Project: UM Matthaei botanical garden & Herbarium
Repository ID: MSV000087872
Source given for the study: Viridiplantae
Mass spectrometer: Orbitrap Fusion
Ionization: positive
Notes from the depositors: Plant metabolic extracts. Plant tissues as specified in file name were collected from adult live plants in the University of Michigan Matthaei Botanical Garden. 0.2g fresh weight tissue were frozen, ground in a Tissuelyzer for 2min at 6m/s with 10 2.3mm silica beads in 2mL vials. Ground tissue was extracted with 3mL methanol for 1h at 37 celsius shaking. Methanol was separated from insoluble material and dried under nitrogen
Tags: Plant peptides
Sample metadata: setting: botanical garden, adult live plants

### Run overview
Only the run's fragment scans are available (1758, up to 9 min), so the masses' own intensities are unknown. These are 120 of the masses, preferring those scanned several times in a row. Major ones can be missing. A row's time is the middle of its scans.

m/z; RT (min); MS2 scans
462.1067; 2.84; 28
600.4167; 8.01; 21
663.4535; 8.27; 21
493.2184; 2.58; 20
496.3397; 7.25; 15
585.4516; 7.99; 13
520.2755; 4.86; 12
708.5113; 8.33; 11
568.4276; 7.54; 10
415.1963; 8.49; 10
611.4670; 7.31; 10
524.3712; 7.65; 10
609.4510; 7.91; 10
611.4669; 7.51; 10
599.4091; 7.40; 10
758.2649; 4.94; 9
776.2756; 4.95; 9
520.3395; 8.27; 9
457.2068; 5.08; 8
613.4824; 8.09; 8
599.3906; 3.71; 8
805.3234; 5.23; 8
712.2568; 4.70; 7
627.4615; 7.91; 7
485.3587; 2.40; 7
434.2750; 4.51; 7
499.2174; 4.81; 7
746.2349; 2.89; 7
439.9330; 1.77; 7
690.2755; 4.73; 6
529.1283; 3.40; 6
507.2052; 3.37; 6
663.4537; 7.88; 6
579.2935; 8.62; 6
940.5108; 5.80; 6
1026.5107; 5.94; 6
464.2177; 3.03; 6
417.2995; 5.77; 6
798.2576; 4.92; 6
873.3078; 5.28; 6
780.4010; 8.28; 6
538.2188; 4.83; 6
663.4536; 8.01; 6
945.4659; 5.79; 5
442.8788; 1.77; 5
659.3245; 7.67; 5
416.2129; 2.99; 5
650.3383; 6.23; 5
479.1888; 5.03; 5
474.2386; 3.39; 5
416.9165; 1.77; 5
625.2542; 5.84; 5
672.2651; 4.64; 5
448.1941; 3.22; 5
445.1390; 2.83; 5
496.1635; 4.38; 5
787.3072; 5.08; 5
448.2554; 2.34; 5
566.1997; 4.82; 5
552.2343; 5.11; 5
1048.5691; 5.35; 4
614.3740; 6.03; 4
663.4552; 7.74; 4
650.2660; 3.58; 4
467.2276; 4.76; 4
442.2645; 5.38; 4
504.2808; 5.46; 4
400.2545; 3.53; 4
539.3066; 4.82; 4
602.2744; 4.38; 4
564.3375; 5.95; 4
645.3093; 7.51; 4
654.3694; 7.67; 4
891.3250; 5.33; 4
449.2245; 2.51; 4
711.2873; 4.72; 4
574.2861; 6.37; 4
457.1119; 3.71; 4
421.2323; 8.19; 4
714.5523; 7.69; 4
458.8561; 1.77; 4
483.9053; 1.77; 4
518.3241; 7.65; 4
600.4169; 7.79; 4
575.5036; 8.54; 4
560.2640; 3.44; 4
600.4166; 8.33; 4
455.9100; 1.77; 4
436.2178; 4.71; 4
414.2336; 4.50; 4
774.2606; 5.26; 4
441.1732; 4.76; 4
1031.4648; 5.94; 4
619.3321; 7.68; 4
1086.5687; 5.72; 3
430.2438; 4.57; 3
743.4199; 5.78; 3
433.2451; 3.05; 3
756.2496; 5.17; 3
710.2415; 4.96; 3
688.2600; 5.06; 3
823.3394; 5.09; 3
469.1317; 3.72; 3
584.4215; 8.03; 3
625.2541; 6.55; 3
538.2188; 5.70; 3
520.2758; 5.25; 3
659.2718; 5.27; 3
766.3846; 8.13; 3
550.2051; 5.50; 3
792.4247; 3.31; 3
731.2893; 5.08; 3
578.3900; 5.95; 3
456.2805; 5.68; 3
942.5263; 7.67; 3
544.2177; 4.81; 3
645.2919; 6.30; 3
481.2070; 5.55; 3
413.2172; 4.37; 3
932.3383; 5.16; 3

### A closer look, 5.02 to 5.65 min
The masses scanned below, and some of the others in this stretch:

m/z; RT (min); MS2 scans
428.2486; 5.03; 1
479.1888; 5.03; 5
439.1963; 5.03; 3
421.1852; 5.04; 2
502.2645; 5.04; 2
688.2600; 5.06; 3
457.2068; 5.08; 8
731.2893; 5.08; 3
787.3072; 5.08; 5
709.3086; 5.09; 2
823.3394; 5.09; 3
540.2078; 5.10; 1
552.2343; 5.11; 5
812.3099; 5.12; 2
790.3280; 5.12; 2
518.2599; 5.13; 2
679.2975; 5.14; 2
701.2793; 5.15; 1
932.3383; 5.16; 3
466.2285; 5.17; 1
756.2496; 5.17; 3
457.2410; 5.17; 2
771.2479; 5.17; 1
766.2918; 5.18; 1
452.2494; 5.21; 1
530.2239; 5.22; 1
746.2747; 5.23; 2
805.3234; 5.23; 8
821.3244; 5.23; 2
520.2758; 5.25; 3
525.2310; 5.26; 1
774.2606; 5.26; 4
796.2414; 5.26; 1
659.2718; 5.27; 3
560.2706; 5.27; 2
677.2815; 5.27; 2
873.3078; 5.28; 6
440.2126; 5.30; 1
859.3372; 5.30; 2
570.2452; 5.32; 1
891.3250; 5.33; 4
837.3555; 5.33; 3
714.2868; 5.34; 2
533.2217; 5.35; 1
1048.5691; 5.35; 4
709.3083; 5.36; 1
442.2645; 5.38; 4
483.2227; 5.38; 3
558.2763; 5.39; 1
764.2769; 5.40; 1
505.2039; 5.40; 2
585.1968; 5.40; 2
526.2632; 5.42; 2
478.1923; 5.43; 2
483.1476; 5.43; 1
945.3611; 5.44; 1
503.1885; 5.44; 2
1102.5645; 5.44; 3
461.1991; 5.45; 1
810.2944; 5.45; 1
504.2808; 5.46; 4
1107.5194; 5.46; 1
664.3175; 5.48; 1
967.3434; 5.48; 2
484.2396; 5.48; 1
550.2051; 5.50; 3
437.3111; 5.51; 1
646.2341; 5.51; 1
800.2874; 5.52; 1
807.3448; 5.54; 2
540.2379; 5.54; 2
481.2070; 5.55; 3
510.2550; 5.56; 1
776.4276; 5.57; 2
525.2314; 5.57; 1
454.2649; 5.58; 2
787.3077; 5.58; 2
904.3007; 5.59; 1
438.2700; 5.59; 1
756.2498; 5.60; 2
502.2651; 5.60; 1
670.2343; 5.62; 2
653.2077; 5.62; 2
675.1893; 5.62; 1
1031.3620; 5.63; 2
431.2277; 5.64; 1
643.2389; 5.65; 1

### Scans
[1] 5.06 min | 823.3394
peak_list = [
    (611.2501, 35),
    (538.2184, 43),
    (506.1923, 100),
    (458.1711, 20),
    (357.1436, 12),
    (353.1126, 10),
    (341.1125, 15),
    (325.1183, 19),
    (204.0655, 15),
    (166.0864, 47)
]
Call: Fragment formulas: 538.2184 C28H32N3O8+, 506.1923 C27H28N3O7+, 458.1711 C26H24N3O5+, 166.0864 C9H12NO2+. Likely formula C41H50N4O14 ([M+H]+, ion C41H51N4O14+). Class: Tetrapyrroles and derivatives.

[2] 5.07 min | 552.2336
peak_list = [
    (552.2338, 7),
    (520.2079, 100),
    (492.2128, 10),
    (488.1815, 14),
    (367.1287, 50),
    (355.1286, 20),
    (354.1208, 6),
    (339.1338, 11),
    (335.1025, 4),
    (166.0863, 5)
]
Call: Likely formula C29H33N3O8 ([M+H]+, ion C29H34N3O8+). Class: Tetrapyrroles and derivatives.

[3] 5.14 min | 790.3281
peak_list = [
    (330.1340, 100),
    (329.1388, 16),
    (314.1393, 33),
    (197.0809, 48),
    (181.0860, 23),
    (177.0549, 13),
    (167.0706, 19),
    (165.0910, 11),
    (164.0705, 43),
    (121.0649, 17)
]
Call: Likely formula C39H51NO16 ([M+H]+, ion C39H52NO16+).

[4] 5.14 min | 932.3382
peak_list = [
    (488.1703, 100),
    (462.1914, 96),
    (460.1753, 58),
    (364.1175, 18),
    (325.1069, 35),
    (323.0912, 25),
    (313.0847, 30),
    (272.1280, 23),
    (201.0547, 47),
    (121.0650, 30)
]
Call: Likely formula C46H53N5O14S ([M+H]+, ion C46H54N5O14S+). Class: Carboxylic acids and derivatives.
Ranked candidates for C46H53N5O14S [M+H]+:
- COc1cc(C(SCC(NC(=O)CCC(N)C(=O)O)C(=O)NCC(=O)O)C2C(=O)N(CCc3ccc(O)cc3)C(c3ccc(O)c(OC)c3)C2C(=O)NCCc2ccc(O)cc2)ccc1O (in silico), p=6%
- COc1cc(C=C(C(=O)NCCc2ccc(O)cc2)C(C(=O)NCCc2ccc(O)cc2)C(SCC(NC(=O)CCC(N)C(=O)O)C(=O)NCC(=O)O)c2ccc(O)c(OC)c2)ccc1O (in silico), p=5%
- not listed, p=89%

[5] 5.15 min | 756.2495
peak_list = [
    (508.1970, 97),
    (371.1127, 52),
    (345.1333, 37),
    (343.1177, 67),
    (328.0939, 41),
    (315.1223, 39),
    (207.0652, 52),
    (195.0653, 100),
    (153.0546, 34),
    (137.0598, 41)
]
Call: Fragment formulas: 508.1970 C28H30NO8+, 371.1127 C20H19O7+, 343.1177 C19H19O6+, 207.0652 C11H11O4+, 195.0653 C10H11O4+, 137.0598 C8H9O2+. Likely formula C37H41NO16 ([M+H]+, ion C37H42NO16+).

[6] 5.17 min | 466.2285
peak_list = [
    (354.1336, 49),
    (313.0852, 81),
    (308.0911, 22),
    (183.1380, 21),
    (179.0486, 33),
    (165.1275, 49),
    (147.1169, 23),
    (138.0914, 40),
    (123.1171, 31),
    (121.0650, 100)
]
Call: Assigned product ions: 165.1275 C11H17O+, 121.0650 C8H9O+. Ion formula C20H36NO11+; adduct and structure open.

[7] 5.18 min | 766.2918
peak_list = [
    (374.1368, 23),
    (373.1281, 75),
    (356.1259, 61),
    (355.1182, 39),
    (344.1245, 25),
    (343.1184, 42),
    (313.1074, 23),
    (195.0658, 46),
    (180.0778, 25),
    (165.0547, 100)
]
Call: Likely formula C36H44O17 ([M+NH4]+, ion C36H48NO17+).

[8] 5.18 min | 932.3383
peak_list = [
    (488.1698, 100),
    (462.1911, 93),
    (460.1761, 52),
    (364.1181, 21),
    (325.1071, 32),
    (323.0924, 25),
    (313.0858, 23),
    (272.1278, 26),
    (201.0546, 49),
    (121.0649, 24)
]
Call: Likely formula C46H53N5O14S ([M+H]+, ion C46H54N5O14S+). Class: Carboxylic acids and derivatives.
Ranked candidates for C46H53N5O14S [M+H]+:
- COc1cc(C(SCC(NC(=O)CCC(N)C(=O)O)C(=O)NCC(=O)O)C2C(=O)N(CCc3ccc(O)cc3)C(c3ccc(O)c(OC)c3)C2C(=O)NCCc2ccc(O)cc2)ccc1O (in silico), p=6%
- COc1cc(C=C(C(=O)NCCc2ccc(O)cc2)C(C(=O)NCCc2ccc(O)cc2)C(SCC(NC(=O)CCC(N)C(=O)O)C(=O)NCC(=O)O)c2ccc(O)c(OC)c2)ccc1O (in silico), p=5%
- not listed, p=89%

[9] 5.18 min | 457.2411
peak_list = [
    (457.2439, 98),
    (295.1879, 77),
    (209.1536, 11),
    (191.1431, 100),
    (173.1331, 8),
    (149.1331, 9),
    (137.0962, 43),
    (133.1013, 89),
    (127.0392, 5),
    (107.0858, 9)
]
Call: Mass differences fit C6H10O5 to 295.1879. Tentative composition C21H38NaO9+. Another ion of the same compound would help confirm this.

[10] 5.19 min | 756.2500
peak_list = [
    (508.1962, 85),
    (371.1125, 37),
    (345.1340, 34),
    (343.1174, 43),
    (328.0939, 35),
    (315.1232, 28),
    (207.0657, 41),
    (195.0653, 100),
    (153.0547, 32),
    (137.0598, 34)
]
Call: Fragment formulas: 508.1962 C28H30NO8+, 343.1174 C19H19O6+, 195.0653 C10H11O4+. Likely formula C37H41NO16 ([M+H]+, ion C37H42NO16+).

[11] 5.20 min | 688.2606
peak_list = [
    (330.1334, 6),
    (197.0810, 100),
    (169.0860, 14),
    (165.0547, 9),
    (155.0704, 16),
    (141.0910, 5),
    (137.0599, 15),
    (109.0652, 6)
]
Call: Tentative composition C34H42NO14+. This scan alone may not settle the call.

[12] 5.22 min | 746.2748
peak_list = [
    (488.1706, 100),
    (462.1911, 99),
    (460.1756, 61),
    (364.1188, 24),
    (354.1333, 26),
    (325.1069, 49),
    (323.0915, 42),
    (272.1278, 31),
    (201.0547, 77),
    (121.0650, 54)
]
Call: Likely formula C39H43N3O10S ([M+H]+, ion C39H44N3O10S+).
Ranked candidates for C39H43N3O10S [M+H]+:
- COc1cc(C(SCC(N)C(=O)O)C2C(=O)N(CCc3ccc(O)cc3)C(c3ccc(O)c(OC)c3)C2C(=O)NCCc2ccc(O)cc2)ccc1O (in silico), p=7%
- COc1cc(C=C(C(=O)NCCc2ccc(O)cc2)C(C(=O)NCCc2ccc(O)cc2)C(SCC(N)C(=O)O)c2ccc(O)c(OC)c2)ccc1O (in silico), p=5%
- not listed, p=88%

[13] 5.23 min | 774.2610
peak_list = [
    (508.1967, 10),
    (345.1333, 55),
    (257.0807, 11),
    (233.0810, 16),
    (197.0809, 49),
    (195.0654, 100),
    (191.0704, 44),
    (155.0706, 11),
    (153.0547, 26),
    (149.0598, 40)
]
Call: Assigned product ions: 345.1333 C19H21O6+, 197.0809 C10H13O4+, 195.0654 C10H11O4+, 191.0704 C11H11O3+, 153.0547 C8H9O3+, 149.0598 C9H9O2+. Tentative composition C37H44NO17+.

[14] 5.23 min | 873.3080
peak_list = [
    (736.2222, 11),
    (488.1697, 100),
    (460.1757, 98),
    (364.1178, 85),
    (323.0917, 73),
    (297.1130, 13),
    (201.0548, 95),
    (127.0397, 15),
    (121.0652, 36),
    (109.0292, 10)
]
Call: Small ions: 121.0652 C8H9O+.

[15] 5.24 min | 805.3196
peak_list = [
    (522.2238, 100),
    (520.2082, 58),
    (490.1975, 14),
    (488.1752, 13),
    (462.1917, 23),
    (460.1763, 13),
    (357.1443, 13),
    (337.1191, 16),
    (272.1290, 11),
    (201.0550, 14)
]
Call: No confident match or formula.

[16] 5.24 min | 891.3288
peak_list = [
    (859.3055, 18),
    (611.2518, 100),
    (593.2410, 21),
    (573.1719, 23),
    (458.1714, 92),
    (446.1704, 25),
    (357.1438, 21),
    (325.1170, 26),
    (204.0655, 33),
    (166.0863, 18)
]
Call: Mass differences fit CH4O to 859.3055. Likely Ep-PxB-4, C=CC1=C(C)C(=Cc2[nH]c(C3c4[nH]c(Cc5[nH]c(C=O)c(C)c5CCOC5OC(COC(=O)CC(=O)O)C(O)C(O)C5O)c(C)c4C(=O)C3C(=O)OC)c(CCC(=O)O)c2C)NC1=O or a close isomer (C44H50N4O16, [M+H]+). Class: Tetrapyrroles and derivatives.

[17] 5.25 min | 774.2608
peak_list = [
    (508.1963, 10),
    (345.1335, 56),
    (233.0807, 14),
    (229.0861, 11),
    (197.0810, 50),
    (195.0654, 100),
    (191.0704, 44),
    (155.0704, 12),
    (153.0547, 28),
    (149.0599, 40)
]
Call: Tentative composition C37H44NO17+.

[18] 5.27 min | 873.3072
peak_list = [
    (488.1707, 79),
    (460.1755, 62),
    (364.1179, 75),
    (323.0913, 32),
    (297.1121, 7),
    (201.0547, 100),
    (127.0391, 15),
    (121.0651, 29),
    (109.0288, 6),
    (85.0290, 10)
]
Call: Tentative composition C43H50N2NaO16+. Another ion of the same compound would help confirm this.

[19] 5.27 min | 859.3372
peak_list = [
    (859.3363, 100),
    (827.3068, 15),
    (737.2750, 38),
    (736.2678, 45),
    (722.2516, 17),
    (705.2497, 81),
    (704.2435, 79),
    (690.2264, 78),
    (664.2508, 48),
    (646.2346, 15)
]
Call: Tentative composition C42H52N4NaO14+. Class: Tetrapyrroles and derivatives. Another ion of the same compound would help confirm this.

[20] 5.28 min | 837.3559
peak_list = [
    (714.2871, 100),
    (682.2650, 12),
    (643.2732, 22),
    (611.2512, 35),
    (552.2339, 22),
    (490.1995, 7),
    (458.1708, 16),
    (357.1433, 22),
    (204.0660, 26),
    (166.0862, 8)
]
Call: Fragment formulas: 714.2871 C35H44N3O13+, 204.0660 C11H10NO3+. Likely formula C42H52N4O14 ([M+H]+, ion C42H53N4O14+). Class: Tetrapyrroles and derivatives.

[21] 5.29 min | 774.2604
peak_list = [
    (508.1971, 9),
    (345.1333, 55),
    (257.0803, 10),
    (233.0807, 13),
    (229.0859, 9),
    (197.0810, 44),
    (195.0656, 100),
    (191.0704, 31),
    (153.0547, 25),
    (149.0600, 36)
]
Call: Tentative composition C37H44NO17+.

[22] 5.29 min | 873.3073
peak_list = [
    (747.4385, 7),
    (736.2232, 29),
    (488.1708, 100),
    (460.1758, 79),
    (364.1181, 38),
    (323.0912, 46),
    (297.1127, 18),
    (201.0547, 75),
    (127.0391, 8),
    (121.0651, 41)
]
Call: Small ions: 127.0391 C6H7O3+, 121.0651 C8H9O+.

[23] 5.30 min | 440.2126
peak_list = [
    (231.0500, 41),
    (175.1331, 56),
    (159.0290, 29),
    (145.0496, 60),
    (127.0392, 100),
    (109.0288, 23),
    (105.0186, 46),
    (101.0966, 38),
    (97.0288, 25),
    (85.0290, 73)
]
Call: Peaks explained: 145.0496 C6H9O4+, 127.0392 C6H7O3+, 85.0290 C4H5O2+. Likely formula C18H30O11 ([M+NH4]+, ion C18H34NO11+).

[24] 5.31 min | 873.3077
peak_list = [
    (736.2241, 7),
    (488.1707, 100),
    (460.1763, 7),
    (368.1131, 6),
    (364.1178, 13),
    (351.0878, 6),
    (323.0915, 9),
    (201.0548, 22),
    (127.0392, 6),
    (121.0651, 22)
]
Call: Small ions: 127.0392 C6H7O3+, 121.0651 C8H9O+.

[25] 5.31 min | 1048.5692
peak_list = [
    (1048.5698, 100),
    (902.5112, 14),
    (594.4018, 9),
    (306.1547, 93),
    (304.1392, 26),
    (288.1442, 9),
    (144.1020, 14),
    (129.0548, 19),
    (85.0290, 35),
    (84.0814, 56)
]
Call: Mass differences fit C6H10O4 to 902.5112. Tentative composition C51H86NO21+.

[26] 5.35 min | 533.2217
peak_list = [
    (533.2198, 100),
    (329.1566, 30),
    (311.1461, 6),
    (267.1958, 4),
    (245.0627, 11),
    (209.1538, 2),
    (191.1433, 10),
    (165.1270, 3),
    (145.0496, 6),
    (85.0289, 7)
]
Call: Likely formula C22H38O13 ([M+Na]+, ion C22H38NaO13+).

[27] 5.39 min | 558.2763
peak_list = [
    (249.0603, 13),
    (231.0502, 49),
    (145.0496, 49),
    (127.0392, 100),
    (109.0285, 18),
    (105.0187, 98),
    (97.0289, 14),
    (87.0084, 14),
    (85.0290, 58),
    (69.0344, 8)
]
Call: Assigned product ions: 127.0392 C6H7O3+, 105.0187 C3H5O4+, 85.0290 C4H5O2+. Likely formula C23H40O14 ([M+NH4]+, ion C23H44NO14+).

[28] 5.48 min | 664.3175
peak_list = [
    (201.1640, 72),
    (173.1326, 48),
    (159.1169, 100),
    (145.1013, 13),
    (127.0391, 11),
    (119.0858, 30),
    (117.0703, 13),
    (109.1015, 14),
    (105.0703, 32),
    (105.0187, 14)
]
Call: Assigned product ions: 201.1640 C15H21+, 159.1169 C12H15+. Likely formula C30H46O15 ([M+NH4]+, ion C30H50NO15+).

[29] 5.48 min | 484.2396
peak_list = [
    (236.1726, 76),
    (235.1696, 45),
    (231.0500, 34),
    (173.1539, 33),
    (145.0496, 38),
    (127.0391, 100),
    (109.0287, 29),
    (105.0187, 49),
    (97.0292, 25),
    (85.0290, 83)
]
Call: Likely formula C20H34O12 ([M+NH4]+, ion C20H38NO12+).

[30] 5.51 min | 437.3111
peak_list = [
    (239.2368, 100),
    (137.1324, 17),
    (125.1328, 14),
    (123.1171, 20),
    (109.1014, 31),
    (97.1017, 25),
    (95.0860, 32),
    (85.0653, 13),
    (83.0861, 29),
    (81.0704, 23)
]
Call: Likely formula C22H44O8 ([M+H]+, ion C22H45O8+). Class: Fatty Acyls.

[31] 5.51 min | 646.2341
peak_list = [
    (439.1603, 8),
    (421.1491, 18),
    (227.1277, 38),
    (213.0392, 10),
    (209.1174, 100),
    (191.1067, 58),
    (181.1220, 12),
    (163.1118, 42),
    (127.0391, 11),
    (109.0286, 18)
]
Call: Fragment formulas: 209.1174 C12H17O3+, 191.1067 C12H15O2+, 163.1118 C11H15O+. Likely formula C28H36O16 ([M+NH4]+, ion C28H40NO16+).

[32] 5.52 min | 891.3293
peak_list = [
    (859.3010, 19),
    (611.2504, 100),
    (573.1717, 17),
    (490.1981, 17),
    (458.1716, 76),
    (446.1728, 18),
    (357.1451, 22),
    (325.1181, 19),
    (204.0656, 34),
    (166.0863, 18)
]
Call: Formula C44H50N4O16, ion [M+H]+. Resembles Ep-PxB-4 (C(=C)C1=C(C)C(=Cc2[nH]c(C3c4[nH]c(Cc5[nH]c(C=O)c(C)c5CCOC5OC(COC(=O)CC(=O)O)C(O)C(O)C5O)c(C)c4C(=O)C3C(=O)OC)c(CCC(=O)O)c2C)NC1=O) but not peak for peak; possibly an isomer.

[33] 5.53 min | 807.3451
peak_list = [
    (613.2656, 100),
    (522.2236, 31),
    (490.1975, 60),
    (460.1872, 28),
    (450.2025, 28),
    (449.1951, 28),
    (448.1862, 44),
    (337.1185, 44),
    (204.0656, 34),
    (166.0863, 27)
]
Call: Fragments: 522.2236 C28H32N3O7+, 490.1975 C27H28N3O6+, 460.1872 C26H26N3O5+, 448.1862 C25H26N3O5+, 337.1185 C19H17N2O4+, 204.0656 C11H10NO3+. Likely formula C41H50N4O13 ([M+H]+, ion C41H51N4O13+). Class: Tetrapyrroles and derivatives.
Ranked candidates for C41H50N4O13 [M+H]+:
- C=CC1=C(C)C(Cc2[nH]c(C3c4[nH]c(Cc5[nH]c(C=O)c(C)c5CCOC5OC(CO)C(O)C(O)C5O)c(C)c4C(=O)C3C(=O)OC)c(CCC(=O)O)c2C)NC1=O, p=48%
- not listed, p=52%

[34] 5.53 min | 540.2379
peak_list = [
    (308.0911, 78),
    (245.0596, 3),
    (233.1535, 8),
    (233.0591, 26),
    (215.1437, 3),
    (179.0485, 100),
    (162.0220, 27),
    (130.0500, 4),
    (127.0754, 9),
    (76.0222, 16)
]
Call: Likely formula C25H37N3O8S ([M+H]+, ion C25H38N3O8S+). Class: Carboxylic acids and derivatives.

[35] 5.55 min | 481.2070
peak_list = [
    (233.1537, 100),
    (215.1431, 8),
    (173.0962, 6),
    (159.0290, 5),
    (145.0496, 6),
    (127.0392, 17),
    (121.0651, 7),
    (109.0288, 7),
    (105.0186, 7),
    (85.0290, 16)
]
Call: Ion formula C24H33O10+; adduct and structure open. Class: Prenol lipids.

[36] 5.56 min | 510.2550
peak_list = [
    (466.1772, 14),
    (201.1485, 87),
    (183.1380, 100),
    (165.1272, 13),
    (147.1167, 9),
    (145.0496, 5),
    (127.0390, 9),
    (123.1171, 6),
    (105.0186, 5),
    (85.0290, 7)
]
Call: Likely formula C22H36O12 ([M+NH4]+, ion C22H40NO12+).

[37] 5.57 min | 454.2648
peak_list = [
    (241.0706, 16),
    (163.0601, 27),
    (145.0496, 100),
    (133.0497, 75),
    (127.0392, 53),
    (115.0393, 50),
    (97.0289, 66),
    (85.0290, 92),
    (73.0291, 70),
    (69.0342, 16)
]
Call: Likely formula C20H36O10 ([M+NH4]+, ion C20H40NO10+). Class: Fatty Acyls.

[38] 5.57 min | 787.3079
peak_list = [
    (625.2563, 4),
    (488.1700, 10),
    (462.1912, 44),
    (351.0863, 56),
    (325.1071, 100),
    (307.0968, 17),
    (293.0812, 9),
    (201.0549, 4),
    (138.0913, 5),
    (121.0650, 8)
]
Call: Assigned product ions: 462.1912 C27H28NO6+, 351.0863 C20H15O6+, 325.1071 C19H17O5+, 307.0968 C19H15O4+. Likely formula C42H46N2O13 ([M+H]+, ion C42H47N2O13+). Class: 2-arylbenzofuran flavonoids.

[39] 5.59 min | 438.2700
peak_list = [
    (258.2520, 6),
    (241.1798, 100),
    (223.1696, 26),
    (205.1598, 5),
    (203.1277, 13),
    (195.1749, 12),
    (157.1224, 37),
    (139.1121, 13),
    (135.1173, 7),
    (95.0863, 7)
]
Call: Fragments: 241.1798 C14H25O3+, 223.1696 C14H23O2+, 157.1224 C9H17O2+. Likely formula C20H36O9 ([M+NH4]+, ion C20H40NO9+).

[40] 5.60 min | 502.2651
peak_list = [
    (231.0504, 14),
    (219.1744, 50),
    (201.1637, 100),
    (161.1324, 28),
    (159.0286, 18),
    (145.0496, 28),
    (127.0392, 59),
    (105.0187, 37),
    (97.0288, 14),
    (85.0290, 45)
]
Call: Likely formula C24H36O10 ([M+NH4]+, ion C24H40NO10+).

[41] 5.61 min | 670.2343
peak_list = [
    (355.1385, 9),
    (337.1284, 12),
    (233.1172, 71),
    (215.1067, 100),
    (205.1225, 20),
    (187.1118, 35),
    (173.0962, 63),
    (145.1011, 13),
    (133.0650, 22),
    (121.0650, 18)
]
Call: Assigned ions: 233.1172 C14H17O3+, 215.1067 C14H15O2+. Tentative composition C30H40NO16+.

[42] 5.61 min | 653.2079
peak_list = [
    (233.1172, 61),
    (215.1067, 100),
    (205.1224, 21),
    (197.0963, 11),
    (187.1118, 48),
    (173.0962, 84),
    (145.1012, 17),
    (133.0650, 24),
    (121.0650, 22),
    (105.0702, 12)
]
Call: Ion formula C30H37O16+; adduct and structure open. Another ion of the same compound would help confirm this.

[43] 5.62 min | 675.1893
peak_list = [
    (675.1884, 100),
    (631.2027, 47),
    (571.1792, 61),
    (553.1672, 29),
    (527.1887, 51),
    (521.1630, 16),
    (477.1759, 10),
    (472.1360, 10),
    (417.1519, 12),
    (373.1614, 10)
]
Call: Likely formula C30H36O16 ([M+Na]+, ion C30H36NaO16+).

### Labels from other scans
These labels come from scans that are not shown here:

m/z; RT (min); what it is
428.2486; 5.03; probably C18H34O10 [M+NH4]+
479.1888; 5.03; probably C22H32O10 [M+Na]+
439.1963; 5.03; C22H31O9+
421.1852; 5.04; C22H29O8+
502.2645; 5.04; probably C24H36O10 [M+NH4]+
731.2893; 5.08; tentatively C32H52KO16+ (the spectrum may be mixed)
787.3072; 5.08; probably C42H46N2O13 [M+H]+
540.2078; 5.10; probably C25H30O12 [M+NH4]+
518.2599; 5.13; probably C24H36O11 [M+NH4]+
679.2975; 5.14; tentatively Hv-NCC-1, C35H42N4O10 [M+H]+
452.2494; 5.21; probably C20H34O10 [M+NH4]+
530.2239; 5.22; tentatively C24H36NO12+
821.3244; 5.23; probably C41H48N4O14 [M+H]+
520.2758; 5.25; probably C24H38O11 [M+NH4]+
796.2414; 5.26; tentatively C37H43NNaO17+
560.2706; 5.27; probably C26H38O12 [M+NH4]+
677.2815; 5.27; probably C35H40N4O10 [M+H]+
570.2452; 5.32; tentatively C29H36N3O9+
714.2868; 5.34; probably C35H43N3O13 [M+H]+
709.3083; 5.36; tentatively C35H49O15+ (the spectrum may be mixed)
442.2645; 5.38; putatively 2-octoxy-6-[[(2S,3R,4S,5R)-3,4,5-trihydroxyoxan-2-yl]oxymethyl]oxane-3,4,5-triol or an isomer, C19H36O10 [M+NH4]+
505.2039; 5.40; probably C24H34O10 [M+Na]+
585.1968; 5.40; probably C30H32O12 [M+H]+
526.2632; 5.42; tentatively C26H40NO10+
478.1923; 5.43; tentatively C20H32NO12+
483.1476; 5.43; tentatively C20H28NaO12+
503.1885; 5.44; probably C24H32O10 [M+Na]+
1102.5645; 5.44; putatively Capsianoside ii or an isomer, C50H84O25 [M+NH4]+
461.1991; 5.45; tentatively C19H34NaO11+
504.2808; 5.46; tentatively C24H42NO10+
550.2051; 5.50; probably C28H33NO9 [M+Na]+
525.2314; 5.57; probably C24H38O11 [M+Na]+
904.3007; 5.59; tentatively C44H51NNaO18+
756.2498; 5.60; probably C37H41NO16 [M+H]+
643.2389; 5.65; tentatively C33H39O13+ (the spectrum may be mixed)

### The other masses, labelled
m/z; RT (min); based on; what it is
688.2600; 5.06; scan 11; tentatively C34H42NO14+
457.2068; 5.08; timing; probably [M+H]+ of the molecule that gives 479.1888 (C22H32O10)
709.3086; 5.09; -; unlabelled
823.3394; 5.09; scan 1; probably C41H50N4O14 [M+H]+
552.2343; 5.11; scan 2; probably C29H33N3O8 [M+H]+
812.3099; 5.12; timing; probably [M+Na]+ of the molecule that gives 790.3280 (C39H51NO16)
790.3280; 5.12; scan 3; probably C39H51NO16 [M+H]+
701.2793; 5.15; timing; probably [M+Na]+ of the molecule that gives 679.2975 (tentatively Hv-NCC-1)
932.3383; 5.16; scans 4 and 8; probably C46H53N5O14S [M+H]+
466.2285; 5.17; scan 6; C20H36NO11+
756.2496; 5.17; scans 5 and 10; probably C37H41NO16 [M+H]+
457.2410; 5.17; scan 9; tentatively C21H38NaO9+
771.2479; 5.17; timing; probably [M+Na]+ of the molecule that gives 766.2918 (C36H44O17)
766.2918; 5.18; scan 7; probably C36H44O17 [M+NH4]+
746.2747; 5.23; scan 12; probably C39H43N3O10S [M+H]+
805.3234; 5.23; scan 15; unlabelled
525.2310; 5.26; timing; probably [M+Na]+ of the molecule that gives 520.2758 (C24H38O11)
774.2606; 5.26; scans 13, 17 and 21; tentatively C37H44NO17+
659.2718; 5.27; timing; probably [M+H-H2O]+ of the molecule that gives 677.2815 (C35H40N4O10)
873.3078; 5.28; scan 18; tentatively C43H50N2NaO16+
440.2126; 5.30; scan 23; probably C18H30O11 [M+NH4]+
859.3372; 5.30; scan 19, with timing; probably [M+Na]+ of the molecule that gives 837.3555 (C42H52N4O14)
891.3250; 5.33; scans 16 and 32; likely Ep-PxB-4 or an isomer, C44H50N4O16 [M+H]+
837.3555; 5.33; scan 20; probably C42H52N4O14 [M+H]+
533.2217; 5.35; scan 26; probably C22H38O13 [M+Na]+
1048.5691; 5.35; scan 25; tentatively C51H86NO21+
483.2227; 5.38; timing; probably [M+H]+ of the molecule that gives 505.2039 (C24H34O10)
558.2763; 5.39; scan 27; probably C23H40O14 [M+NH4]+
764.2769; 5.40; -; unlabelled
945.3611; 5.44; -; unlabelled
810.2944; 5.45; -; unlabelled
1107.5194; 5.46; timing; probably [M+Na]+ of the molecule that gives 1102.5645 (putatively Capsianoside ii or an isomer)
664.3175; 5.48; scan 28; probably C30H46O15 [M+NH4]+
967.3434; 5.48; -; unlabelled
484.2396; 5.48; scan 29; probably C20H34O12 [M+NH4]+
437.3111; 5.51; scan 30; probably C22H44O8 [M+H]+
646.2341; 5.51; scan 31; probably C28H36O16 [M+NH4]+
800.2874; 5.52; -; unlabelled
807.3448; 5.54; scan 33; probably C41H50N4O13 [M+H]+
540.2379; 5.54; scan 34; probably C25H37N3O8S [M+H]+
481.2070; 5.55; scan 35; C24H33O10+
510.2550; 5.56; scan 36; probably C22H36O12 [M+NH4]+
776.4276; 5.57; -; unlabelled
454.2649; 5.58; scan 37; probably C20H36O10 [M+NH4]+
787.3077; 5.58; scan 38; probably C42H46N2O13 [M+H]+
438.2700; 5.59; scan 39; probably C20H36O9 [M+NH4]+
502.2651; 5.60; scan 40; probably C24H36O10 [M+NH4]+
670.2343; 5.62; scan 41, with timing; probably [M+NH4]+ of the molecule that gives 675.1893 (C30H36O16)
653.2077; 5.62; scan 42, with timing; probably [M+H]+ of the molecule that gives 675.1893 (C30H36O16)
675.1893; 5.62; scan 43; probably C30H36O16 [M+Na]+
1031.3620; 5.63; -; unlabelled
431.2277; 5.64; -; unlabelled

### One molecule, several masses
- At 5.03 min, 2 masses probably come from one molecule, C22H32O10: 479.1888 [M+Na]+ and 457.2068 [M+H]+.
- At 5.12 min, 2 masses probably come from one molecule, C39H51NO16: 790.3280 [M+H]+ and 812.3099 [M+Na]+.
- At 5.14 min, 2 masses probably come from one molecule, tentatively Hv-NCC-1 (C35H42N4O10): 679.2975 [M+H]+ and 701.2793 [M+Na]+.
- At 5.18 min, 2 masses probably come from one molecule, C36H44O17: 766.2918 [M+NH4]+ and 771.2479 [M+Na]+.
- At 5.25 min, 2 masses probably come from one molecule, C24H38O11: 520.2758 [M+NH4]+ and 525.2310 [M+Na]+.
- At 5.27 min, 2 masses probably come from one molecule, C35H40N4O10: 677.2815 [M+H]+ and 659.2718 [M+H-H2O]+.
- At 5.33 min, 2 masses probably come from one molecule, C42H52N4O14: 837.3555 [M+H]+ and 859.3372 [M+Na]+.
- At 5.40 min, 2 masses probably come from one molecule, C24H34O10: 505.2039 [M+Na]+ and 483.2227 [M+H]+.
- At 5.44 min, 2 masses probably come from one molecule, putatively Capsianoside ii or an isomer (C50H84O25): 1102.5645 [M+NH4]+ and 1107.5194 [M+Na]+.
- At 5.62 min, 3 masses probably come from one molecule, C30H36O16: 675.1893 [M+Na]+, 653.2077 [M+H]+ and 670.2343 [M+NH4]+.